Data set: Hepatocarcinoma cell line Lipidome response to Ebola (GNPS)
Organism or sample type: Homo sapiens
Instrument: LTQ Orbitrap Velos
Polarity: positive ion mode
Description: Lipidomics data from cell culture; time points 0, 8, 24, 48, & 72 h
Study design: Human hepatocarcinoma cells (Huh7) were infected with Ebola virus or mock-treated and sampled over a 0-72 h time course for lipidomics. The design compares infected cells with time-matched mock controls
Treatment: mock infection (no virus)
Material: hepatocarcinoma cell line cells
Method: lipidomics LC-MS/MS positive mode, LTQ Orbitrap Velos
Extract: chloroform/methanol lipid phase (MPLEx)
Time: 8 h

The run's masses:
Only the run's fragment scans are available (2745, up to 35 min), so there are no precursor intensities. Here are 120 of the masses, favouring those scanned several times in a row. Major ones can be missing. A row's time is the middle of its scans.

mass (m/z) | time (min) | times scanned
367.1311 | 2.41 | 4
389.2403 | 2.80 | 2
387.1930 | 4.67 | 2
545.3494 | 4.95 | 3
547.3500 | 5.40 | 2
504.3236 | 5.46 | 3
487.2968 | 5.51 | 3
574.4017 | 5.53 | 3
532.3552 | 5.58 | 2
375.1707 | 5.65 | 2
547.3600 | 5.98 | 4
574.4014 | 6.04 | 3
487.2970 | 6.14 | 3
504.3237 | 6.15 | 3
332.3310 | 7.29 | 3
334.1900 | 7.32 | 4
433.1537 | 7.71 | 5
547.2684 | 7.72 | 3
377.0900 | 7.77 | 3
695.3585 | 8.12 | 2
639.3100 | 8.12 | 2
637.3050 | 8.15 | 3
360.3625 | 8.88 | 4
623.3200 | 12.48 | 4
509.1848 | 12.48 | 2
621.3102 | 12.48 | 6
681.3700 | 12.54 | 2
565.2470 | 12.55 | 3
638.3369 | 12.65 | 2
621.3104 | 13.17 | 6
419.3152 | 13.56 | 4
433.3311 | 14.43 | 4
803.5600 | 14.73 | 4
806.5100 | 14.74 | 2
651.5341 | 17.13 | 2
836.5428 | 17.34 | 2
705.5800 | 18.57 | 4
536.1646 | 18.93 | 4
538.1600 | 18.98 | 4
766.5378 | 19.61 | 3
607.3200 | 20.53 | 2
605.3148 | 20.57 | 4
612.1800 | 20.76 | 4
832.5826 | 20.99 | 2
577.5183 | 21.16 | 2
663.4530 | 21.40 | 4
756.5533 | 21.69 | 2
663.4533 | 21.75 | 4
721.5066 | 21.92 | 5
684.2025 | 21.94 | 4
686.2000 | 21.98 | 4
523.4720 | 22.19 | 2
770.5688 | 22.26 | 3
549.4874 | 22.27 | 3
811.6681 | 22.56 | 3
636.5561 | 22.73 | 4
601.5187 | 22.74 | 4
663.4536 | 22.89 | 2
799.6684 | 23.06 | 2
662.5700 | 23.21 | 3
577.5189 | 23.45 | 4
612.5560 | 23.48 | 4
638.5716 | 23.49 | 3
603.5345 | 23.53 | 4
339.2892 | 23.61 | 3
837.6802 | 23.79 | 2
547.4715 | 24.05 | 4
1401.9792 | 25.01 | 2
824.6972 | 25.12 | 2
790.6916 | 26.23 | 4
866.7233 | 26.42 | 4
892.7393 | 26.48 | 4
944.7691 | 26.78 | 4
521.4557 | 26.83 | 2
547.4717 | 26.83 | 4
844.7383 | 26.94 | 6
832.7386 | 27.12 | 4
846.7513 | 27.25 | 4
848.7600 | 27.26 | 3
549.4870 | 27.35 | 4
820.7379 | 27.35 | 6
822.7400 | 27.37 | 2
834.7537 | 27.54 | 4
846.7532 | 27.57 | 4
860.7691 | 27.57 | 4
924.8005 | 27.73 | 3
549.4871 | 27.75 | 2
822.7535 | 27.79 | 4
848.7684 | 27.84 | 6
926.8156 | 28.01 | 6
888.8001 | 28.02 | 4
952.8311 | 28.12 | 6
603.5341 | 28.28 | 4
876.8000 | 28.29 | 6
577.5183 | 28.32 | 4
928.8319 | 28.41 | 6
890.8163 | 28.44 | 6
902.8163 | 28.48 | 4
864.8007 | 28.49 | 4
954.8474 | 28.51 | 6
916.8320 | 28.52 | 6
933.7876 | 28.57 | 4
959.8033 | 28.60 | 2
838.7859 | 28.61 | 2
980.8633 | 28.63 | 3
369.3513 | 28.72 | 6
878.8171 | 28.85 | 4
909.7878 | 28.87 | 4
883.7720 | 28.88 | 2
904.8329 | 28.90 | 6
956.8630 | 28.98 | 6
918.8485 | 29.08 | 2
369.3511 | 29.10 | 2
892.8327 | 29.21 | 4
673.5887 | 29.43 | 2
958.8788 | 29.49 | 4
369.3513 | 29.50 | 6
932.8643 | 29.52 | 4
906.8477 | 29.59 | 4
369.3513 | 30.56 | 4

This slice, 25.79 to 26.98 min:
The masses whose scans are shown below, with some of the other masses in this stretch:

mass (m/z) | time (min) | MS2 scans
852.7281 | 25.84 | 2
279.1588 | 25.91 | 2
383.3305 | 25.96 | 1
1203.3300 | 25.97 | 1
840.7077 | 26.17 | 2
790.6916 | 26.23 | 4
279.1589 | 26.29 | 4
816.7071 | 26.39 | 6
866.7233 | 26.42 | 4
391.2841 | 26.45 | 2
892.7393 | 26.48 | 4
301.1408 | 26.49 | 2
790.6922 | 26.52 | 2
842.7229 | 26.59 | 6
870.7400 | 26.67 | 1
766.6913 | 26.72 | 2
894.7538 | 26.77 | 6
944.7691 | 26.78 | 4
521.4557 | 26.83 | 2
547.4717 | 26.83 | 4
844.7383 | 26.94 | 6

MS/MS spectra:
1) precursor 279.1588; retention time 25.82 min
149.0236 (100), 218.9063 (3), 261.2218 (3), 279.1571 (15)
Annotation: C16H23O4+; most likely C16H22O4 as [M+H]+. No structure assigned. Confidence 0.95. Likely class: Benzene and substituted derivatives.
Chance of each structure for C16H22O4 [M+H]+:
Dibutyl phthalate, CCCCOC(=O)c1ccccc1C(=O)OCCCC, p=29%
Diisobutyl phthalate, CC(C)COC(=O)c1ccccc1C(=O)OCC(C)C, p=8%
Octyl hydrogen phthalate, CCCCCCCCOC(=O)c1ccccc1C(=O)O, p=7%
none of these, p=56%
Peak assignments:
m/z 149.0236 C8H5O3+
m/z 279.1571 C16H23O4+ precursor

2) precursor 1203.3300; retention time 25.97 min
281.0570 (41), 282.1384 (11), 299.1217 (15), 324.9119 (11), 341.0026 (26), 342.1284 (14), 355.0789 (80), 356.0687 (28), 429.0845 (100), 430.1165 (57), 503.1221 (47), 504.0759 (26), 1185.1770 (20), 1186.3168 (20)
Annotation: Reads as siloxane background ion. This scan alone may not settle the call. Confidence 0.86.

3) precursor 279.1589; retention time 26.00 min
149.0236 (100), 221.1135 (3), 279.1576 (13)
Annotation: C16H23O4+; most likely C16H22O4 as [M+H]+. No structure assigned. Confidence 0.96. Likely class: Benzene and substituted derivatives.
Chance of each structure for C16H22O4 [M+H]+:
Dibutyl phthalate, CCCCOC(=O)c1ccccc1C(=O)OCCCC, p=46%
Diisobutyl phthalate, CC(C)COC(=O)c1ccccc1C(=O)OCC(C)C, p=7%
MEHP, CCCCC(CC)COC(=O)c1ccccc1C(=O)O, p=5%
Octyl hydrogen phthalate, CCCCCCCCOC(=O)c1ccccc1C(=O)O, p=5%
none of these, p=37%
Peak assignments:
m/z 149.0236 C8H5O3+
m/z 279.1576 C16H23O4+ precursor

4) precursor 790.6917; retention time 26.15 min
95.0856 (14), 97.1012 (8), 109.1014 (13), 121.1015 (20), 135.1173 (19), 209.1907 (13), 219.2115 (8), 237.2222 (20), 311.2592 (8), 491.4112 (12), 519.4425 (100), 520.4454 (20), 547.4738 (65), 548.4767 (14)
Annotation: triacylglycerol; TG 46:3; C49H88O6; [M+NH4]+.
Peak assignments:
m/z 95.0856 C7H11+
m/z 97.1012 C7H13+
m/z 109.1014 C8H13+
m/z 121.1015 C9H13+
m/z 135.1173 C10H15+
m/z 209.1907 C14H25O+
m/z 219.2115 C16H27+
m/z 237.2222 C16H29O+
m/z 311.2592 C19H35O3+
m/z 491.4112 C31H55O4+
m/z 519.4425 C33H59O4+
m/z 547.4738 C35H63O4+

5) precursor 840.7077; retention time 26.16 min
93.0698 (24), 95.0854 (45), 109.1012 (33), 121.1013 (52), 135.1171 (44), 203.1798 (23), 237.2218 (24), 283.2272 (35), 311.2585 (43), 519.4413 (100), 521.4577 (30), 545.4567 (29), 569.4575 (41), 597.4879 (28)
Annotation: Lipid: TG 50:6 (C53H90O6, [M+NH4]+).
Peak assignments:
m/z 93.0698 C7H9+
m/z 95.0854 C7H11+
m/z 109.1012 C8H13+
m/z 121.1013 C9H13+
m/z 135.1171 C10H15+
m/z 203.1798 C15H23+
m/z 237.2218 C16H29O+
m/z 283.2272 C17H31O3+
m/z 311.2585 C19H35O3+
m/z 519.4413 C33H59O4+
m/z 521.4577 C33H61O4+
m/z 545.4567 C35H61O4+
m/z 569.4575 C37H61O4+
m/z 597.4879 C39H65O4+

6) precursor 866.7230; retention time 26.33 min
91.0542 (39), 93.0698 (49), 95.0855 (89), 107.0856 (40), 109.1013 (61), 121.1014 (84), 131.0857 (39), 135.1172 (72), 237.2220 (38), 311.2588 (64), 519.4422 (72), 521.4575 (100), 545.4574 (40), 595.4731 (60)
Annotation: Level 3: TG 52:7 | C55H92O6 | [M+NH4]+.
Peak assignments:
m/z 91.0542 C7H7+
m/z 93.0698 C7H9+
m/z 95.0855 C7H11+
m/z 107.0856 C8H11+
m/z 109.1013 C8H13+
m/z 121.1014 C9H13+
m/z 131.0857 C10H11+
m/z 135.1172 C10H15+
m/z 237.2220 C16H29O+
m/z 311.2588 C19H35O3+
m/z 519.4422 C33H59O4+
m/z 521.4575 C33H61O4+
m/z 545.4574 C35H61O4+
m/z 595.4731 C39H63O4+

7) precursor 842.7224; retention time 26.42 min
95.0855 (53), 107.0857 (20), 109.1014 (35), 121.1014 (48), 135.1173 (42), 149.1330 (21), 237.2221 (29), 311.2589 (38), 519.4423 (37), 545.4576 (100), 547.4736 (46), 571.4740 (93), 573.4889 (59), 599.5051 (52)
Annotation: Level 3: TG 50:5 | C53H92O6 | [M+NH4]+.
Peak assignments:
m/z 95.0855 C7H11+
m/z 107.0857 C8H11+
m/z 109.1014 C8H13+
m/z 121.1014 C9H13+
m/z 135.1173 C10H15+
m/z 149.1330 C11H17+
m/z 237.2221 C16H29O+
m/z 311.2589 C19H35O3+
m/z 519.4423 C33H59O4+
m/z 545.4576 C35H61O4+
m/z 547.4736 C35H63O4+
m/z 571.4740 C37H63O4+
m/z 573.4889 C37H65O4+
m/z 599.5051 C39H67O4+

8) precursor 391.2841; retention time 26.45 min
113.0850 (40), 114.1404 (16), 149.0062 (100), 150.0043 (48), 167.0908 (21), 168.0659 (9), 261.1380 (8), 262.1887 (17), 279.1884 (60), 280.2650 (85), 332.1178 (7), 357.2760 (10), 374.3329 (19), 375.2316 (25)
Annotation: Ion formula probably C24H39O4+. This scan alone may not settle the call. Some main peaks are unassigned, so the spectrum may be mixed.

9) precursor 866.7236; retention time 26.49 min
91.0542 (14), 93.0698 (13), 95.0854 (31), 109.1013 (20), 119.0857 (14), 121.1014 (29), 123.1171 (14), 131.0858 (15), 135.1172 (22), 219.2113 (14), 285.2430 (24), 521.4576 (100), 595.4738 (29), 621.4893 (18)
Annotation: Lipid: TG 52:7 (C55H92O6, [M+NH4]+).
Peak assignments:
m/z 91.0542 C7H7+
m/z 93.0698 C7H9+
m/z 95.0854 C7H11+
m/z 109.1013 C8H13+
m/z 119.0857 C9H11+
m/z 121.1014 C9H13+
m/z 123.1171 C9H15+
m/z 131.0858 C10H11+
m/z 135.1172 C10H15+
m/z 219.2113 C16H27+
m/z 285.2430 C17H33O3+
m/z 521.4576 C33H61O4+
m/z 595.4738 C39H63O4+
m/z 621.4893 C41H65O4+

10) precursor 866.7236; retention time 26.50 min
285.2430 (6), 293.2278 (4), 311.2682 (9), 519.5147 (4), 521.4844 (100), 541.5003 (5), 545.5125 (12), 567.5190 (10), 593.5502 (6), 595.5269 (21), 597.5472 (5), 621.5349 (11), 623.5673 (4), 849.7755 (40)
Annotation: Ion formula probably C55H96NO6+.

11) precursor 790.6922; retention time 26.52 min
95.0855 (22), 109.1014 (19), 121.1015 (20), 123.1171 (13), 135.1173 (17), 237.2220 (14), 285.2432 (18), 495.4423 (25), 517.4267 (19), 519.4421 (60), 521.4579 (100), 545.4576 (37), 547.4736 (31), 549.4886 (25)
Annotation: [M+NH4]+ of TG 46:3, C49H88O6 (rule-based lipid annotation). Only the total of carbons and double bonds is known.
Peak assignments:
m/z 95.0855 C7H11+
m/z 109.1014 C8H13+
m/z 121.1015 C9H13+
m/z 123.1171 C9H15+
m/z 135.1173 C10H15+
m/z 237.2220 C16H29O+
m/z 285.2432 C17H33O3+
m/z 495.4423 C31H59O4+
m/z 517.4267 C33H57O4+
m/z 519.4421 C33H59O4+
m/z 521.4579 C33H61O4+
m/z 545.4576 C35H61O4+
m/z 547.4736 C35H63O4+
m/z 549.4886 C35H65O4+

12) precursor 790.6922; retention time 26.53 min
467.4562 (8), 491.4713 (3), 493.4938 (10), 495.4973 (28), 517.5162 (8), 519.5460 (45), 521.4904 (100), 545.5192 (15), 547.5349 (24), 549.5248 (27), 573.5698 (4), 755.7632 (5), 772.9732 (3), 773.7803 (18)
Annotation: Composition C49H92NO6+; not identified further. This scan alone may not settle the call.

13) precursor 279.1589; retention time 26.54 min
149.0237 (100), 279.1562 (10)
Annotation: C16H23O4+; most likely C16H22O4 as [M+H]+. No structure assigned. Confidence 0.77. Likely class: Benzene and substituted derivatives.
Chance of each structure for C16H22O4 [M+H]+:
Dibutyl phthalate, CCCCOC(=O)c1ccccc1C(=O)OCCCC, p=27%
Diisobutyl phthalate, CC(C)COC(=O)c1ccccc1C(=O)OCC(C)C, p=7%
Octyl hydrogen phthalate, CCCCCCCCOC(=O)c1ccccc1C(=O)O, p=7%
none of these, p=59%
Peak assignments:
m/z 149.0237 C8H5O3+
m/z 279.1562 C16H23O4+ precursor

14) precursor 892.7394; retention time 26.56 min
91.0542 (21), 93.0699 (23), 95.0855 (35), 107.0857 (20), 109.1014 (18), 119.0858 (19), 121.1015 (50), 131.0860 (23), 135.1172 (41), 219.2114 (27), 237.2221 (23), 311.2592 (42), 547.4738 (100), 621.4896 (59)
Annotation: [M+NH4]+ of TG 54:8, C57H94O6 (rule-based lipid annotation).
Peak assignments:
m/z 91.0542 C7H7+
m/z 93.0699 C7H9+
m/z 95.0855 C7H11+
m/z 107.0857 C8H11+
m/z 109.1014 C8H13+
m/z 119.0858 C9H11+
m/z 121.1015 C9H13+
m/z 131.0860 C10H11+
m/z 135.1172 C10H15+
m/z 219.2114 C16H27+
m/z 237.2221 C16H29O+
m/z 311.2592 C19H35O3+
m/z 547.4738 C35H63O4+
m/z 621.4896 C41H65O4+

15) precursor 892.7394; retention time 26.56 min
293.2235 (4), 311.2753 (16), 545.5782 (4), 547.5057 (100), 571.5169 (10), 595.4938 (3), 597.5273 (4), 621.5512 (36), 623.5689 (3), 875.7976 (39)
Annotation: Composition C57H98NO6+; not identified further. This scan alone may not settle the call.

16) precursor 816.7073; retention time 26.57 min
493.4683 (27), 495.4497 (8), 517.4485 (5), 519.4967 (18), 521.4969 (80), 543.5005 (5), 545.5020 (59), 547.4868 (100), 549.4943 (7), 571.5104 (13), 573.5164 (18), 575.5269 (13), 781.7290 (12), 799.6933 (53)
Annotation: Ion formula probably C51H94NO6+.

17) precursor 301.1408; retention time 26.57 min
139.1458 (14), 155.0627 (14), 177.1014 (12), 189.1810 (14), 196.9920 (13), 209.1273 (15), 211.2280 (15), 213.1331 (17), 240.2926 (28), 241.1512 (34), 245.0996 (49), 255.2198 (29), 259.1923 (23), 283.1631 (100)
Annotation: Ion formula probably C16H22NaO4+. This ion alone may not settle the call.

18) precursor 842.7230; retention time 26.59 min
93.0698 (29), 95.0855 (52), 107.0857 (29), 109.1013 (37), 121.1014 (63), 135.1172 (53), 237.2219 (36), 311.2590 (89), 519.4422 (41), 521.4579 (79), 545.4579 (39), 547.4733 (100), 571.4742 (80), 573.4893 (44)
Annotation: [M+NH4]+ of TG 50:5, C53H92O6 (rule-based lipid annotation). Sum composition; the individual chains are not resolved.
Peak assignments:
m/z 93.0698 C7H9+
m/z 95.0855 C7H11+
m/z 107.0857 C8H11+
m/z 109.1013 C8H13+
m/z 121.1014 C9H13+
m/z 135.1172 C10H15+
m/z 237.2219 C16H29O+
m/z 311.2590 C19H35O3+
m/z 519.4422 C33H59O4+
m/z 521.4579 C33H61O4+
m/z 545.4579 C35H61O4+
m/z 547.4733 C35H63O4+
m/z 571.4742 C37H63O4+
m/z 573.4893 C37H65O4+

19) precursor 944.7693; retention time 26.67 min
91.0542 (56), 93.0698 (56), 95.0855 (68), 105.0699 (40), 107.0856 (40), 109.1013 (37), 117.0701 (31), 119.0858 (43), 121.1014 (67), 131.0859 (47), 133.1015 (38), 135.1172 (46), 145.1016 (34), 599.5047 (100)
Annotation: Lipid: TG 58:10 (C61H98O6, [M+NH4]+).
Peak assignments:
m/z 91.0542 C7H7+
m/z 93.0698 C7H9+
m/z 95.0855 C7H11+
m/z 105.0699 C8H9+
m/z 107.0856 C8H11+
m/z 109.1013 C8H13+
m/z 117.0701 C9H9+
m/z 119.0858 C9H11+
m/z 121.1014 C9H13+
m/z 131.0859 C10H11+
m/z 133.1015 C10H13+
m/z 135.1172 C10H15+
m/z 145.1016 C11H13+
m/z 599.5047 C39H67O4+

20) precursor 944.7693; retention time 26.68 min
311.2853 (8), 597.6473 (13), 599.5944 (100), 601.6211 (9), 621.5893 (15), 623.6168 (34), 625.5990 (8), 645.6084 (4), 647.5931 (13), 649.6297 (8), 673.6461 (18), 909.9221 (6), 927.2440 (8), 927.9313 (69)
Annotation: Ion formula probably C61H102NO6+.

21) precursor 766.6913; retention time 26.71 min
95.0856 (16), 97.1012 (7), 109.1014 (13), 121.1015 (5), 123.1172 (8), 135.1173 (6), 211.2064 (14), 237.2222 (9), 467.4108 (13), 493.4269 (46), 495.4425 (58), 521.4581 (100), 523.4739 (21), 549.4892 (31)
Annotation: Level 3: TG 44:1 | C47H88O6 | [M+NH4]+. Only the total of carbons and double bonds is known.
Peak assignments:
m/z 95.0856 C7H11+
m/z 97.1012 C7H13+
m/z 109.1014 C8H13+
m/z 121.1015 C9H13+
m/z 123.1172 C9H15+
m/z 135.1173 C10H15+
m/z 211.2064 C14H27O+
m/z 237.2222 C16H29O+
m/z 467.4108 C29H55O4+
m/z 493.4269 C31H57O4+
m/z 495.4425 C31H59O4+
m/z 521.4581 C33H61O4+
m/z 523.4739 C33H63O4+
m/z 549.4892 C35H65O4+

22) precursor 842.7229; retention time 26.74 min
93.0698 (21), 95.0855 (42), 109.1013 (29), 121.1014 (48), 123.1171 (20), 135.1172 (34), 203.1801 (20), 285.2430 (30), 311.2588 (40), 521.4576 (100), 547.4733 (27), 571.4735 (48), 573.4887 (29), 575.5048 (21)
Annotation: triacylglycerol; TG 50:5; C53H92O6; [M+NH4]+.
Peak assignments:
m/z 93.0698 C7H9+
m/z 95.0855 C7H11+
m/z 109.1013 C8H13+
m/z 121.1014 C9H13+
m/z 123.1171 C9H15+
m/z 135.1172 C10H15+
m/z 203.1801 C15H23+
m/z 285.2430 C17H33O3+
m/z 311.2588 C19H35O3+
m/z 521.4576 C33H61O4+
m/z 547.4733 C35H63O4+
m/z 571.4735 C37H63O4+
m/z 573.4887 C37H65O4+
m/z 575.5048 C37H67O4+

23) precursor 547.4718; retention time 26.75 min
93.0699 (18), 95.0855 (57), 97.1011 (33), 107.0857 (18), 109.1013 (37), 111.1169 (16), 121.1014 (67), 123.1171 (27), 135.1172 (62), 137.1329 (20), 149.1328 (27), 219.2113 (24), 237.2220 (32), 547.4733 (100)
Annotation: Composition C35H63O4+; not identified further. Confidence 0.97. Likely class: Glycerolipids.
Peak assignments:
m/z 93.0699 C7H9+
m/z 95.0855 C7H11+
m/z 97.1011 C7H13+
m/z 107.0857 C8H11+
m/z 109.1013 C8H13+
m/z 111.1169 C8H15+
m/z 121.1014 C9H13+
m/z 123.1171 C9H15+
m/z 135.1172 C10H15+
m/z 137.1329 C10H17+
m/z 149.1328 C11H17+
m/z 219.2113 C16H27+
m/z 237.2220 C16H29O+
m/z 547.4733 C35H63O4+ precursor

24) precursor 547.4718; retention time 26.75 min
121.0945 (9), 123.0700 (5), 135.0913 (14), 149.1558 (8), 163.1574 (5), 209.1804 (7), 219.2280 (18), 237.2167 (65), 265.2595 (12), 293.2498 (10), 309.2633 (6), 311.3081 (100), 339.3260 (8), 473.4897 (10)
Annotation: Ion formula probably C35H63O4+. This scan alone may not settle the call. Some main peaks are unassigned, so the spectrum may be mixed.

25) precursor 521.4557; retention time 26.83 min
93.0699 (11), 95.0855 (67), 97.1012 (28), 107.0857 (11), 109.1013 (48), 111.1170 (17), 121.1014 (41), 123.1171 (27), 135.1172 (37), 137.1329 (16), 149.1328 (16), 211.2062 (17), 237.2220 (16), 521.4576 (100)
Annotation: Composition C33H61O4+; not identified further. Confidence 1.00. Likely class: Glycerolipids.
Peak assignments:
m/z 93.0699 C7H9+
m/z 95.0855 C7H11+
m/z 97.1012 C7H13+
m/z 107.0857 C8H11+
m/z 109.1013 C8H13+
m/z 111.1170 C8H15+
m/z 121.1014 C9H13+
m/z 123.1171 C9H15+
m/z 135.1172 C10H15+
m/z 137.1329 C10H17+
m/z 149.1328 C11H17+
m/z 211.2062 C14H27O+
m/z 237.2220 C16H29O+
m/z 521.4576 C33H61O4+ precursor

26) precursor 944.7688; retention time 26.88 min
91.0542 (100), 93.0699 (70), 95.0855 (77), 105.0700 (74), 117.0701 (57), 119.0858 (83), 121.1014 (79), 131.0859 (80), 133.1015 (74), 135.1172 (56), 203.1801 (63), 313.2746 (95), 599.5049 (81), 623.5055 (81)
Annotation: C61H102NO6+; most likely C61H98O6 as [M+NH4]+. No structure assigned. Confidence 0.99. Likely class: Glycerolipids.
Peak assignments:
m/z 91.0542 C7H7+
m/z 93.0699 C7H9+
m/z 95.0855 C7H11+
m/z 105.0700 C8H9+
m/z 117.0701 C9H9+
m/z 119.0858 C9H11+
m/z 121.1014 C9H13+
m/z 131.0859 C10H11+
m/z 133.1015 C10H13+
m/z 135.1172 C10H15+
m/z 203.1801 C15H23+
m/z 313.2746 C19H37O3+
m/z 599.5049 C39H67O4+
m/z 623.5055 C41H67O4+

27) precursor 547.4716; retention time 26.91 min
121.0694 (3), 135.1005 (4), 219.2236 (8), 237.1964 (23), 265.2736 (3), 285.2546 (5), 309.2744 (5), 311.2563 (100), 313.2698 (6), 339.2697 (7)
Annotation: Ion formula probably C35H63O4+.

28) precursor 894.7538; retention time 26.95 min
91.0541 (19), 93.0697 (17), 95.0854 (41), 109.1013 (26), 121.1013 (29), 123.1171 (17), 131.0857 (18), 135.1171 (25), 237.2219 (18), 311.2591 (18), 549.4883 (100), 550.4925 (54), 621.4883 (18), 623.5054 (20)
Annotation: [M+NH4]+ of TG 54:7, C57H96O6 (rule-based lipid annotation).
Peak assignments:
m/z 91.0541 C7H7+
m/z 93.0697 C7H9+
m/z 95.0854 C7H11+
m/z 109.1013 C8H13+
m/z 121.1013 C9H13+
m/z 123.1171 C9H15+
m/z 131.0857 C10H11+
m/z 135.1171 C10H15+
m/z 237.2219 C16H29O+
m/z 311.2591 C19H35O3+
m/z 549.4883 C35H65O4+
m/z 621.4883 C41H65O4+
m/z 623.5054 C41H67O4+

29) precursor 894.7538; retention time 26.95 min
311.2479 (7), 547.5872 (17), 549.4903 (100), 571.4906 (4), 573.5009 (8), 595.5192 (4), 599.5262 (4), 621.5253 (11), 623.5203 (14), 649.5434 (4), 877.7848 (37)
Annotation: C57H100NO6+; most likely C57H96O6 as [M+NH4]+. No structure assigned. Confidence 0.90. Likely class: Glycerolipids.
Peak assignments:
m/z 549.4903 C35H65O4+
m/z 621.5253 C42H69O3+

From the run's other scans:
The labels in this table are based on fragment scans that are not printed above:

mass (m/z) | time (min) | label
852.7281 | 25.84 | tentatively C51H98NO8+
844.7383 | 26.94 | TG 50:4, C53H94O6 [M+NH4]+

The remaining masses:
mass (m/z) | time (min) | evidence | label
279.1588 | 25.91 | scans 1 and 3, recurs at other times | probably C16H22O4 [M+H]+ (perhaps background, or a peak's tail)
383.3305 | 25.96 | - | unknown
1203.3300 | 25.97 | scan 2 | probably a siloxane background ion
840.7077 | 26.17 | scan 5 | TG 50:6, C53H90O6 [M+NH4]+
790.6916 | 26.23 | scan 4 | TG 46:3, C49H88O6 [M+NH4]+
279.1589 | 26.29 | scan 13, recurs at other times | probably C16H22O4 [M+H]+ (perhaps background, or a peak's tail)
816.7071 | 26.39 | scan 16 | tentatively C51H94NO6+
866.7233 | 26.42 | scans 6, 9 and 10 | TG 52:7, C55H92O6 [M+NH4]+
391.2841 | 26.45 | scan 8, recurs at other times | tentatively C24H39O4+ (the spectrum may be mixed) (perhaps background, or a peak's tail)
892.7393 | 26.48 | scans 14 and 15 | TG 54:8, C57H94O6 [M+NH4]+
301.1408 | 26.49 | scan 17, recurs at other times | tentatively C16H22NaO4+ (perhaps background, or a peak's tail)
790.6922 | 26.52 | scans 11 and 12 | TG 46:3, C49H88O6 [M+NH4]+
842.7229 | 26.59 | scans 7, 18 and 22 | TG 50:5, C53H92O6 [M+NH4]+
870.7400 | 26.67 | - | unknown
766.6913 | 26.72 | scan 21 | TG 44:1, C47H88O6 [M+NH4]+
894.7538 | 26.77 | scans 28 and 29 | TG 54:7, C57H96O6 [M+NH4]+
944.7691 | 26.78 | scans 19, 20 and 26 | TG 58:10, C61H98O6 [M+NH4]+
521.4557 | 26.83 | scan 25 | C33H61O4+
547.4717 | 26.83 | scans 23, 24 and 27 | C35H63O4+